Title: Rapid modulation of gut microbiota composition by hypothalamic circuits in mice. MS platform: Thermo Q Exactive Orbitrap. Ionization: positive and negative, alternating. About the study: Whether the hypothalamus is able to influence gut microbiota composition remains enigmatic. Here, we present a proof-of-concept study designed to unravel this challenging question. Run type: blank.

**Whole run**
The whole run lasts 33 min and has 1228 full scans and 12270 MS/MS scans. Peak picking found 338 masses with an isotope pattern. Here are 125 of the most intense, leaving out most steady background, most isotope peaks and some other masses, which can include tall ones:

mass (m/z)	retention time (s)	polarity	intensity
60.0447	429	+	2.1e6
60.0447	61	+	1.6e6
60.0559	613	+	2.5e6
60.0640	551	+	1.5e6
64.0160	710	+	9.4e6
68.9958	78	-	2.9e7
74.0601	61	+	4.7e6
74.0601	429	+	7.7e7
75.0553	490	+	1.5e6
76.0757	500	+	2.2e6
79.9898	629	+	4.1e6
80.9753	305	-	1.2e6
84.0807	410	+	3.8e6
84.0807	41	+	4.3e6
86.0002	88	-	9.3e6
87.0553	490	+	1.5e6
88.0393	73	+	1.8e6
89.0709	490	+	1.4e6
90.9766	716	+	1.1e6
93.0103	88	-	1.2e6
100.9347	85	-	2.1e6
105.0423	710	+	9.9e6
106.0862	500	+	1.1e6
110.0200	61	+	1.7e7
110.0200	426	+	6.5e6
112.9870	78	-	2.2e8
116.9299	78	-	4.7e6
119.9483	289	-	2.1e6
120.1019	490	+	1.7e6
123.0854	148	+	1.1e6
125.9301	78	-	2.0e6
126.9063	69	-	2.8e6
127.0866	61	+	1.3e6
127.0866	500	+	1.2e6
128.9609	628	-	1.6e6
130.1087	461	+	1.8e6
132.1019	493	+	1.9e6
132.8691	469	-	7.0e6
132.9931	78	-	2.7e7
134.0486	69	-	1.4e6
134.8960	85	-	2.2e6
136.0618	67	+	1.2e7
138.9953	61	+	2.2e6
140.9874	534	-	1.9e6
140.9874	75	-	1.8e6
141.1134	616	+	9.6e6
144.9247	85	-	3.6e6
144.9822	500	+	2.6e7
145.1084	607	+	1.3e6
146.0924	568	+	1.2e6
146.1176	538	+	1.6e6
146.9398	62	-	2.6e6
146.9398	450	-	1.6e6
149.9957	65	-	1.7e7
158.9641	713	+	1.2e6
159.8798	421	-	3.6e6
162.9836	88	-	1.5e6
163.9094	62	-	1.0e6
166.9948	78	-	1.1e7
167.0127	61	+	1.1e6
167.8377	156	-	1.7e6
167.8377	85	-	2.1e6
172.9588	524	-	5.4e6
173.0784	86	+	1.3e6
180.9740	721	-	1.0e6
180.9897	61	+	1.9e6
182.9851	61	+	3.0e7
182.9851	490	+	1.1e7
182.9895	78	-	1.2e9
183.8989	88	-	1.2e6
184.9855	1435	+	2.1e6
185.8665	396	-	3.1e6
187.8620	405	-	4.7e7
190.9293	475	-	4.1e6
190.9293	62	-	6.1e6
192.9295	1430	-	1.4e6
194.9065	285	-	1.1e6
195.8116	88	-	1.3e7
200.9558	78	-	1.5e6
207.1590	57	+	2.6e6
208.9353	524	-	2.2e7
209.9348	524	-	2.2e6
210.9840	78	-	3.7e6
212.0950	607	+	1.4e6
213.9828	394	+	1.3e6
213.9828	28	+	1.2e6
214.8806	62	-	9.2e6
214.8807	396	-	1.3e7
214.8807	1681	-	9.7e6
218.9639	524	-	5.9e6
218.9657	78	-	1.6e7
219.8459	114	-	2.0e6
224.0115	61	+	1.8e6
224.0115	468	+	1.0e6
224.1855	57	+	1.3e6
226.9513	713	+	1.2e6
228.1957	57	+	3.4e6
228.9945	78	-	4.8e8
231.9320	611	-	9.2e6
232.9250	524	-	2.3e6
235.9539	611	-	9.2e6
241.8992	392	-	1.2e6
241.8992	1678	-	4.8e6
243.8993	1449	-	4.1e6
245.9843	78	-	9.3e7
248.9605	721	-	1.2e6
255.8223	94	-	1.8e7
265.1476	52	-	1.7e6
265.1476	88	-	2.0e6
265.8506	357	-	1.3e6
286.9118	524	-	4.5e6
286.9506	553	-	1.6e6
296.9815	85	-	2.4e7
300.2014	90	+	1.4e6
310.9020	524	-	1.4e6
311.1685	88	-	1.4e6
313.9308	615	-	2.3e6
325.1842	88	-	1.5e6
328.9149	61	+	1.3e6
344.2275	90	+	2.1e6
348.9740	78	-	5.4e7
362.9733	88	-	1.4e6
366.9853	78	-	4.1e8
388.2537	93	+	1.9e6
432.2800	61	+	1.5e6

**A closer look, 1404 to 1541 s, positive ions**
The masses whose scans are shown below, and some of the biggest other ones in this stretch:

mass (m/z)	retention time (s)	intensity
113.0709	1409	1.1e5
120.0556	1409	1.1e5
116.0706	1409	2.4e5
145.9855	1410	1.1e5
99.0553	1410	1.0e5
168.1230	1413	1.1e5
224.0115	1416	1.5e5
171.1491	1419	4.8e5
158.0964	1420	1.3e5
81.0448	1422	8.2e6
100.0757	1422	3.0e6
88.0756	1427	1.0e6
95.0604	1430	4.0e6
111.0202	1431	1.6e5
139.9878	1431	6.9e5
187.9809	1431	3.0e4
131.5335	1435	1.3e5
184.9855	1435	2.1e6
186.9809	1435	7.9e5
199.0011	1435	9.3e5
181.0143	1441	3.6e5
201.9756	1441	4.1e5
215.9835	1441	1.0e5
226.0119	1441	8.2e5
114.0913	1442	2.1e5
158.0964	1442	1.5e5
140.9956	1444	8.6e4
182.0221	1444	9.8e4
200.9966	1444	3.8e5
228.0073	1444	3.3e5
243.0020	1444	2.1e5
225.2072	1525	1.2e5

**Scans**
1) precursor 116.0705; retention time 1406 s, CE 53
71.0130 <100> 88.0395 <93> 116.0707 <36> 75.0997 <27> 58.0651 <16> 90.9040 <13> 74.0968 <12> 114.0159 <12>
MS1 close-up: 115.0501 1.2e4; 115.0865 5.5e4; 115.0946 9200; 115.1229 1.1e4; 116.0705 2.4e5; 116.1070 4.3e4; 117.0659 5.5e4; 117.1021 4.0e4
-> Likely formula C5H9NO2 ([M+H]+, ion C5H10NO2+). (p = 0.89).
Candidates for C5H9NO2 [M+H]+, with the chance of each:
  3-ethoxyprop-2-enamide, CCOC=CC(N)=O 0.11
  other 0.89
Assigned peaks:
  58.0651 C3H8N+
  71.0130 C3H3O2+
  88.0395 C3H6NO2+
  116.0707 precursor

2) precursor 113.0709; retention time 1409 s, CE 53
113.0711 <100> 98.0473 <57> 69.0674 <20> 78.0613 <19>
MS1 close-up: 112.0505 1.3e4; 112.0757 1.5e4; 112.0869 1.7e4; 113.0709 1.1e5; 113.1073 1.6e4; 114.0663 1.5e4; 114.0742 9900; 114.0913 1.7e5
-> The ion is C5H9N2O+. (p = 0.93)

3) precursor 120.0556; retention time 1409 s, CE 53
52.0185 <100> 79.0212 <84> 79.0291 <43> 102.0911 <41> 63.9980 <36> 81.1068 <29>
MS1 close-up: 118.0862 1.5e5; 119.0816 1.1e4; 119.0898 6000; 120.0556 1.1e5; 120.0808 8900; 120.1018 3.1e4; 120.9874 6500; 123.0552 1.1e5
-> The ion is C6H6N3+. Some main peaks are unassigned, so the spectrum may be mixed.

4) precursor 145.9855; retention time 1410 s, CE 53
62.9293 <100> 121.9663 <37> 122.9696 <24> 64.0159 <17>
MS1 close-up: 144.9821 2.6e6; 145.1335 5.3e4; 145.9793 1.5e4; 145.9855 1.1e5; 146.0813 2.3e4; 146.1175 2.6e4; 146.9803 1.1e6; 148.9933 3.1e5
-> Likely inorganic or metal-containing ion. (p = 0.80)

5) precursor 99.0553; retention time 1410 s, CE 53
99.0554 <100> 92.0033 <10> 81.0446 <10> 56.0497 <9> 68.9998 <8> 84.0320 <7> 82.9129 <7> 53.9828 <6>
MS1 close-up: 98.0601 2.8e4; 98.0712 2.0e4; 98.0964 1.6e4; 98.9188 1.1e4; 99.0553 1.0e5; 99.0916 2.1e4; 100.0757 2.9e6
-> The ion is C4H7N2O+.

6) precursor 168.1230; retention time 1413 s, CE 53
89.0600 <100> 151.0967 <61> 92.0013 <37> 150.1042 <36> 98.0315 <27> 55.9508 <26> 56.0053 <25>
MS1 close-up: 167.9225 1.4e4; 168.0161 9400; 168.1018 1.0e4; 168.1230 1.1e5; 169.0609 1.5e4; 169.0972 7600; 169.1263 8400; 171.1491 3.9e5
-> [M+NH4]+ of C6H14O4; a weak lead is Triethylene glycol, OCCOCCOCCO or something close to it. (p = 0.51).
Candidates for C6H14O4 [M+NH4]+, with the chance of each:
  Triethylene glycol, OCCOCCOCCO 0.41
  other 0.59
Assigned peaks:
  89.0600 C4H9O2+
  151.0967 C6H15O4+

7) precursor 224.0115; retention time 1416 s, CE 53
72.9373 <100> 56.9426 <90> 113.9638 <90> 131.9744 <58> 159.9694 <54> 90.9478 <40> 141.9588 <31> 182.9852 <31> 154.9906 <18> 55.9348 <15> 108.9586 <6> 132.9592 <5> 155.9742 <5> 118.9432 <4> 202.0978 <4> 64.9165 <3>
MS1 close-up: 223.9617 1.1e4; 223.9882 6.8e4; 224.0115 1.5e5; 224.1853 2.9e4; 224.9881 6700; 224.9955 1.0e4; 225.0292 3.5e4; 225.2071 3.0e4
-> Likely inorganic or metal-containing ion. (p = 0.80)

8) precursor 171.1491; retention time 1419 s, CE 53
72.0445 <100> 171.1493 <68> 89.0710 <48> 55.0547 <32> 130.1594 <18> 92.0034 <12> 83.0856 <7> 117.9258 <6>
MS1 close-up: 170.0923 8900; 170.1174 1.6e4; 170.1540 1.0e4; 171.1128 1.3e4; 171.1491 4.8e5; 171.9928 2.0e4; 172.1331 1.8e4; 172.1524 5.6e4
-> Likely formula C9H18N2O ([M+H]+, ion C9H19N2O+). (p = 0.92).
Candidates for C9H18N2O [M+H]+, with the chance of each:
  3-Cyclohexyl-1,1-dimethylurea, CN(C)C(=O)NC1CCCCC1 0.44
  other 0.56
Assigned peaks:
  55.0547 C4H7+
  72.0445 C3H6NO+
  83.0856 C6H11+
  89.0710 C3H9N2O+
  171.1493 precursor

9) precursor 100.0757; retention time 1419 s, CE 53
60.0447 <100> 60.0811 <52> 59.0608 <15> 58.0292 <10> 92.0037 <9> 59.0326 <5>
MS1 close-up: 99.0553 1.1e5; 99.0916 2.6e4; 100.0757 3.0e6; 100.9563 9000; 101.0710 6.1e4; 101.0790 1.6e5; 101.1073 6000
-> The ion is C5H10NO+. (p = 1.00).
Assigned peaks:
  58.0292 C2H4NO+
  60.0447 C2H6NO+

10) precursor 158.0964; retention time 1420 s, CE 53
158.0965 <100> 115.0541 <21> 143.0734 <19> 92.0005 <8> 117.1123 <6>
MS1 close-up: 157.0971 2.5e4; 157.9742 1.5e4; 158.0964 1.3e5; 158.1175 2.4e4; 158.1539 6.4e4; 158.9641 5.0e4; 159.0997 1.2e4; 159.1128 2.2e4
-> The ion is C11H12N+. (p = 0.99).
Candidates, with the chance of each:
  Cc1ccc2ccccc2[n+]1C as [M]+ 0.05
  2,6-Dimethylquinoline, Cc1ccc2nc(C)ccc2c1 as [M+H]+ 0.04
  2,4-dimethylquinoline, Cc1cc(C)c2ccccc2n1 as [M+H]+ 0.03
  2-methylnaphthalen-1-amine, Cc1ccc2ccccc2c1N as [M+H]+ 0.03
  other 0.85
Assigned peaks:
  115.0541 C9H7+
  143.0734 C10H9N+•
  158.0965 precursor

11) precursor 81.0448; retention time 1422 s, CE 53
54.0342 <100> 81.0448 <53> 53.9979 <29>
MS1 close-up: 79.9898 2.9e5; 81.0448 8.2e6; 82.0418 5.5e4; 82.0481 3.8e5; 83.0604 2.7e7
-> The ion is C4H5N2+. (p = 0.90).
Candidates for C4H4N2 [M+H]+, with the chance of each:
  Pyrimidine, c1cncnc1 0.25
  Pyrazine, c1cnccn1 0.11
  Pyridazine, c1ccnnc1 0.05
  other 0.59
Assigned peaks:
  54.0342 C3H4N+
  81.0448 precursor

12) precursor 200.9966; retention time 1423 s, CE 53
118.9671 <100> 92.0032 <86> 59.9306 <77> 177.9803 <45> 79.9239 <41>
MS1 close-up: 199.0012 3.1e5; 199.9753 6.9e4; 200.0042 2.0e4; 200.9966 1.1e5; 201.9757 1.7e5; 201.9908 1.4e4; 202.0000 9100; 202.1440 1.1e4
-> Likely inorganic or metal-containing ion. (p = 0.65)

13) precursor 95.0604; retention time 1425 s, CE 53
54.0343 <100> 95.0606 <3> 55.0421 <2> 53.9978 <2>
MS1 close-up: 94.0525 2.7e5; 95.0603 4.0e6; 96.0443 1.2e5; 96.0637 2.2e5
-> The ion is C5H7N2+. (p = 1.00).
Assigned peaks:
  54.0343 C3H4N+
  95.0606 precursor

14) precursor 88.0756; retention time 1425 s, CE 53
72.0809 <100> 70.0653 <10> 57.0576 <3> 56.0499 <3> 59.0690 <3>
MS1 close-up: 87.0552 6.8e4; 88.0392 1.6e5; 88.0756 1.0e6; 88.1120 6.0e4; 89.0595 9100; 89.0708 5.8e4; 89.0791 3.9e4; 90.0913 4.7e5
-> Likely formula C4H9NO ([M+H]+, ion C4H10NO+).

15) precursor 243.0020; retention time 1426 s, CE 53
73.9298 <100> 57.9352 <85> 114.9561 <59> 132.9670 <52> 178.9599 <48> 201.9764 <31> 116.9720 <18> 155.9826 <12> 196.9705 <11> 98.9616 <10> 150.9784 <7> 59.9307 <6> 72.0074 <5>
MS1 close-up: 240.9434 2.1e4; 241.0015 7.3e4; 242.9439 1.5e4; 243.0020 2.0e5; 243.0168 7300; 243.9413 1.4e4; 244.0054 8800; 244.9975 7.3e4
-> Likely inorganic or metal-containing ion. (p = 0.80)

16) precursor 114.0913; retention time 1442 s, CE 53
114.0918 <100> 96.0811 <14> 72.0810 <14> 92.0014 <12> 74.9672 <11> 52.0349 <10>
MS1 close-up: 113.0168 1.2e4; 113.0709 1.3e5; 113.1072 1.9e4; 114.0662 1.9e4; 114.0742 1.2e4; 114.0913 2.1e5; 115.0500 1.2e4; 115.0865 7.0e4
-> The ion is C6H12NO+.

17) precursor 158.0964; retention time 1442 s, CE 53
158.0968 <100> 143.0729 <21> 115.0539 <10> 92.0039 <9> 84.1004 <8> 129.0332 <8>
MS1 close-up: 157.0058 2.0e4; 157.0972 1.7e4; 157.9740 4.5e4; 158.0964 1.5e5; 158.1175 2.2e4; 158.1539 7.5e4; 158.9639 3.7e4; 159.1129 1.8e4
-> Likely formula C11H11N ([M+H]+, ion C11H12N+). (p = 0.73) The spectrum may be mixed.
Candidates for C11H11N [M+H]+, with the chance of each:
  2,6-Dimethylquinoline, Cc1ccc2nc(C)ccc2c1 0.26
  2,7-dimethylquinoline, Cc1ccc2ccc(C)nc2c1 0.05
  4-methyl-2,3-dimethylidene-1H-indole, C=c1[nH]c2cccc(C)c2c1=C 0.04
  other 0.65
Assigned peaks:
  115.0539 C9H7+
  143.0729 C10H9N+•
  158.0968 precursor

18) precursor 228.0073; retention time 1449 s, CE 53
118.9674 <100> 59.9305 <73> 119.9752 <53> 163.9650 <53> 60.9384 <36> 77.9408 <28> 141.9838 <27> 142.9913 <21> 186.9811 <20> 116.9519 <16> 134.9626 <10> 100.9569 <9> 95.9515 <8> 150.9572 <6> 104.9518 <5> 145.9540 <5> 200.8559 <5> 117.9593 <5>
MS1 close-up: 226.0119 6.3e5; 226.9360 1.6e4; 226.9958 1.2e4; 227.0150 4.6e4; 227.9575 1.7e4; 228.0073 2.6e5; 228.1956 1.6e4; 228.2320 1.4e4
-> Likely inorganic or metal-containing ion. (p = 0.80)

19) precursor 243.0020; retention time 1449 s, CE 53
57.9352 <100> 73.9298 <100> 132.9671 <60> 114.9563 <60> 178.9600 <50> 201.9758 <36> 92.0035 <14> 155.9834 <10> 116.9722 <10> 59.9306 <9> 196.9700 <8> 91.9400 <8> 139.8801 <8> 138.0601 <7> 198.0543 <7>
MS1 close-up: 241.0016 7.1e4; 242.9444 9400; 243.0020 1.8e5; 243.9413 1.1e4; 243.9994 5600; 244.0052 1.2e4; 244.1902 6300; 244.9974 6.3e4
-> Likely inorganic or metal-containing ion. (p = 0.80)

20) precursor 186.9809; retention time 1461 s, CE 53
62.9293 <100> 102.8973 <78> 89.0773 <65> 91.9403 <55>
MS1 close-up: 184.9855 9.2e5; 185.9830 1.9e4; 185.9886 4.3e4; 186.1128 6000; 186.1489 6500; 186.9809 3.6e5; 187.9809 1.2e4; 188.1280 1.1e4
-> Likely inorganic or metal-containing ion. (p = 0.65)

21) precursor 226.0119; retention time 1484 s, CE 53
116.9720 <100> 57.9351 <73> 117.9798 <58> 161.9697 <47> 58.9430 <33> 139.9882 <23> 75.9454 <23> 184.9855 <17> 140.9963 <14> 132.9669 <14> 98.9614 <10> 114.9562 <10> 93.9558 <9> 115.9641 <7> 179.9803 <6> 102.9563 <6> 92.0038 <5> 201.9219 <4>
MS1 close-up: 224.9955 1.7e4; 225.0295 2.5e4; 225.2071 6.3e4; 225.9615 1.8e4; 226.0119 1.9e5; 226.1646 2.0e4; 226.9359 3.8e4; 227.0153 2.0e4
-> Likely inorganic or metal-containing ion. (p = 0.80)

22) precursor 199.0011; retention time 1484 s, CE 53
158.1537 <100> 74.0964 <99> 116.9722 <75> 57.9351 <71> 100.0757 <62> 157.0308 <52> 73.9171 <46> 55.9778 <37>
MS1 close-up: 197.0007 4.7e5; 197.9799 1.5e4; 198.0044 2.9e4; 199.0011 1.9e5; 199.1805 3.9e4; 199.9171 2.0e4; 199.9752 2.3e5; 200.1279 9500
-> Likely inorganic or metal-containing ion. A better scan would help confirm this. (p = 0.78)

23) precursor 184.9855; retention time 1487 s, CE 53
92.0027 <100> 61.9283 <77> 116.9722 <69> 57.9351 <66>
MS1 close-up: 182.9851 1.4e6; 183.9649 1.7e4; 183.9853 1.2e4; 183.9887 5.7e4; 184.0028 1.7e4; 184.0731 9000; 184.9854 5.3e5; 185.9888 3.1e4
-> Likely inorganic or metal-containing ion. (p = 0.65)

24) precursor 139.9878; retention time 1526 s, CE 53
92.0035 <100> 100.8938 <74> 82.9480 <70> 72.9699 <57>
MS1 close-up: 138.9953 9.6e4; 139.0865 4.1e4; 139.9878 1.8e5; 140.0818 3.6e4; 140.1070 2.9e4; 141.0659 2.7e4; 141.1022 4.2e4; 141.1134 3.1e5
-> Likely inorganic or metal-containing ion. (p = 0.65)

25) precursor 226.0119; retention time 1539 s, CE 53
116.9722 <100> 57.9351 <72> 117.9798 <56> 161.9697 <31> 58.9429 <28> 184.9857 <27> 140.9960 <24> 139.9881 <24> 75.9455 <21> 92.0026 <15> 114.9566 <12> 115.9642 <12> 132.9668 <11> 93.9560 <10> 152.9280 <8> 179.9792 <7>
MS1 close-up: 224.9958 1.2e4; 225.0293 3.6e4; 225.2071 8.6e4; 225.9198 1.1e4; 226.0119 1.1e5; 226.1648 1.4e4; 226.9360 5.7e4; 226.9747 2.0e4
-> Likely inorganic or metal-containing ion. (p = 0.80)

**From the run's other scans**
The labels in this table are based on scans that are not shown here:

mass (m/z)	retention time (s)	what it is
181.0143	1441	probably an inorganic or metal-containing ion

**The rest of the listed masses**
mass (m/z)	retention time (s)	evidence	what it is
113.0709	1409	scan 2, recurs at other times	C5H9N2O+ (perhaps background, or a peak's tail)
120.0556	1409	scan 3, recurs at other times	probably C6H6N3+ (the spectrum may be mixed) (perhaps background, or a peak's tail)
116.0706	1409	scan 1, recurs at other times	probably C5H9NO2 [M+H]+ (perhaps background, or a peak's tail)
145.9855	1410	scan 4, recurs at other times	probably an inorganic or metal-containing ion (perhaps background, or a peak's tail)
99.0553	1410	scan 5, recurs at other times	probably C4H7N2O+ (perhaps background, or a peak's tail)
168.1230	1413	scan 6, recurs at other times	tentatively Triethylene glycol or an isomer, C6H14O4 [M+NH4]+, usually a lab contaminant (perhaps background, or a peak's tail)
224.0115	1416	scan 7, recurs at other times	probably an inorganic or metal-containing ion (perhaps background, or a peak's tail)
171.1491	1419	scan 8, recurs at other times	probably C9H18N2O [M+H]+ (perhaps background, or a peak's tail)
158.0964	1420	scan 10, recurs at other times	C11H12N+ (perhaps background, or a peak's tail)
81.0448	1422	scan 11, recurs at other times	C4H5N2+ (perhaps background, or a peak's tail)
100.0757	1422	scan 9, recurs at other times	C5H10NO+ (perhaps background, or a peak's tail)
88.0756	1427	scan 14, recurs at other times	probably C4H9NO [M+H]+ (perhaps background, or a peak's tail)
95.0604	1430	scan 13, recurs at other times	C5H7N2+ (perhaps background, or a peak's tail)
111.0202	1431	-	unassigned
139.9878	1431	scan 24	probably an inorganic or metal-containing ion
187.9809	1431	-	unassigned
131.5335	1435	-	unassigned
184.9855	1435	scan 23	probably an inorganic or metal-containing ion
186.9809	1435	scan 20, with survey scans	probably an isotope peak of 184.9855
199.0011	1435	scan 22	probably an inorganic or metal-containing ion
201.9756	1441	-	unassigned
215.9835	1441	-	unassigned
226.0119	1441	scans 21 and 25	probably an inorganic or metal-containing ion
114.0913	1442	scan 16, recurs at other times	probably C6H12NO+ (perhaps background, or a peak's tail)
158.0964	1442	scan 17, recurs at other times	probably C11H11N [M+H]+ (the spectrum may be mixed) (perhaps background, or a peak's tail)
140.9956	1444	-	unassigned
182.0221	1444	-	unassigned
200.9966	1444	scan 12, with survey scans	probably an isotope peak of 199.0011
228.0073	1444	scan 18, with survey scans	probably an isotope peak of 226.0119
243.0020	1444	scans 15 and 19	probably an inorganic or metal-containing ion
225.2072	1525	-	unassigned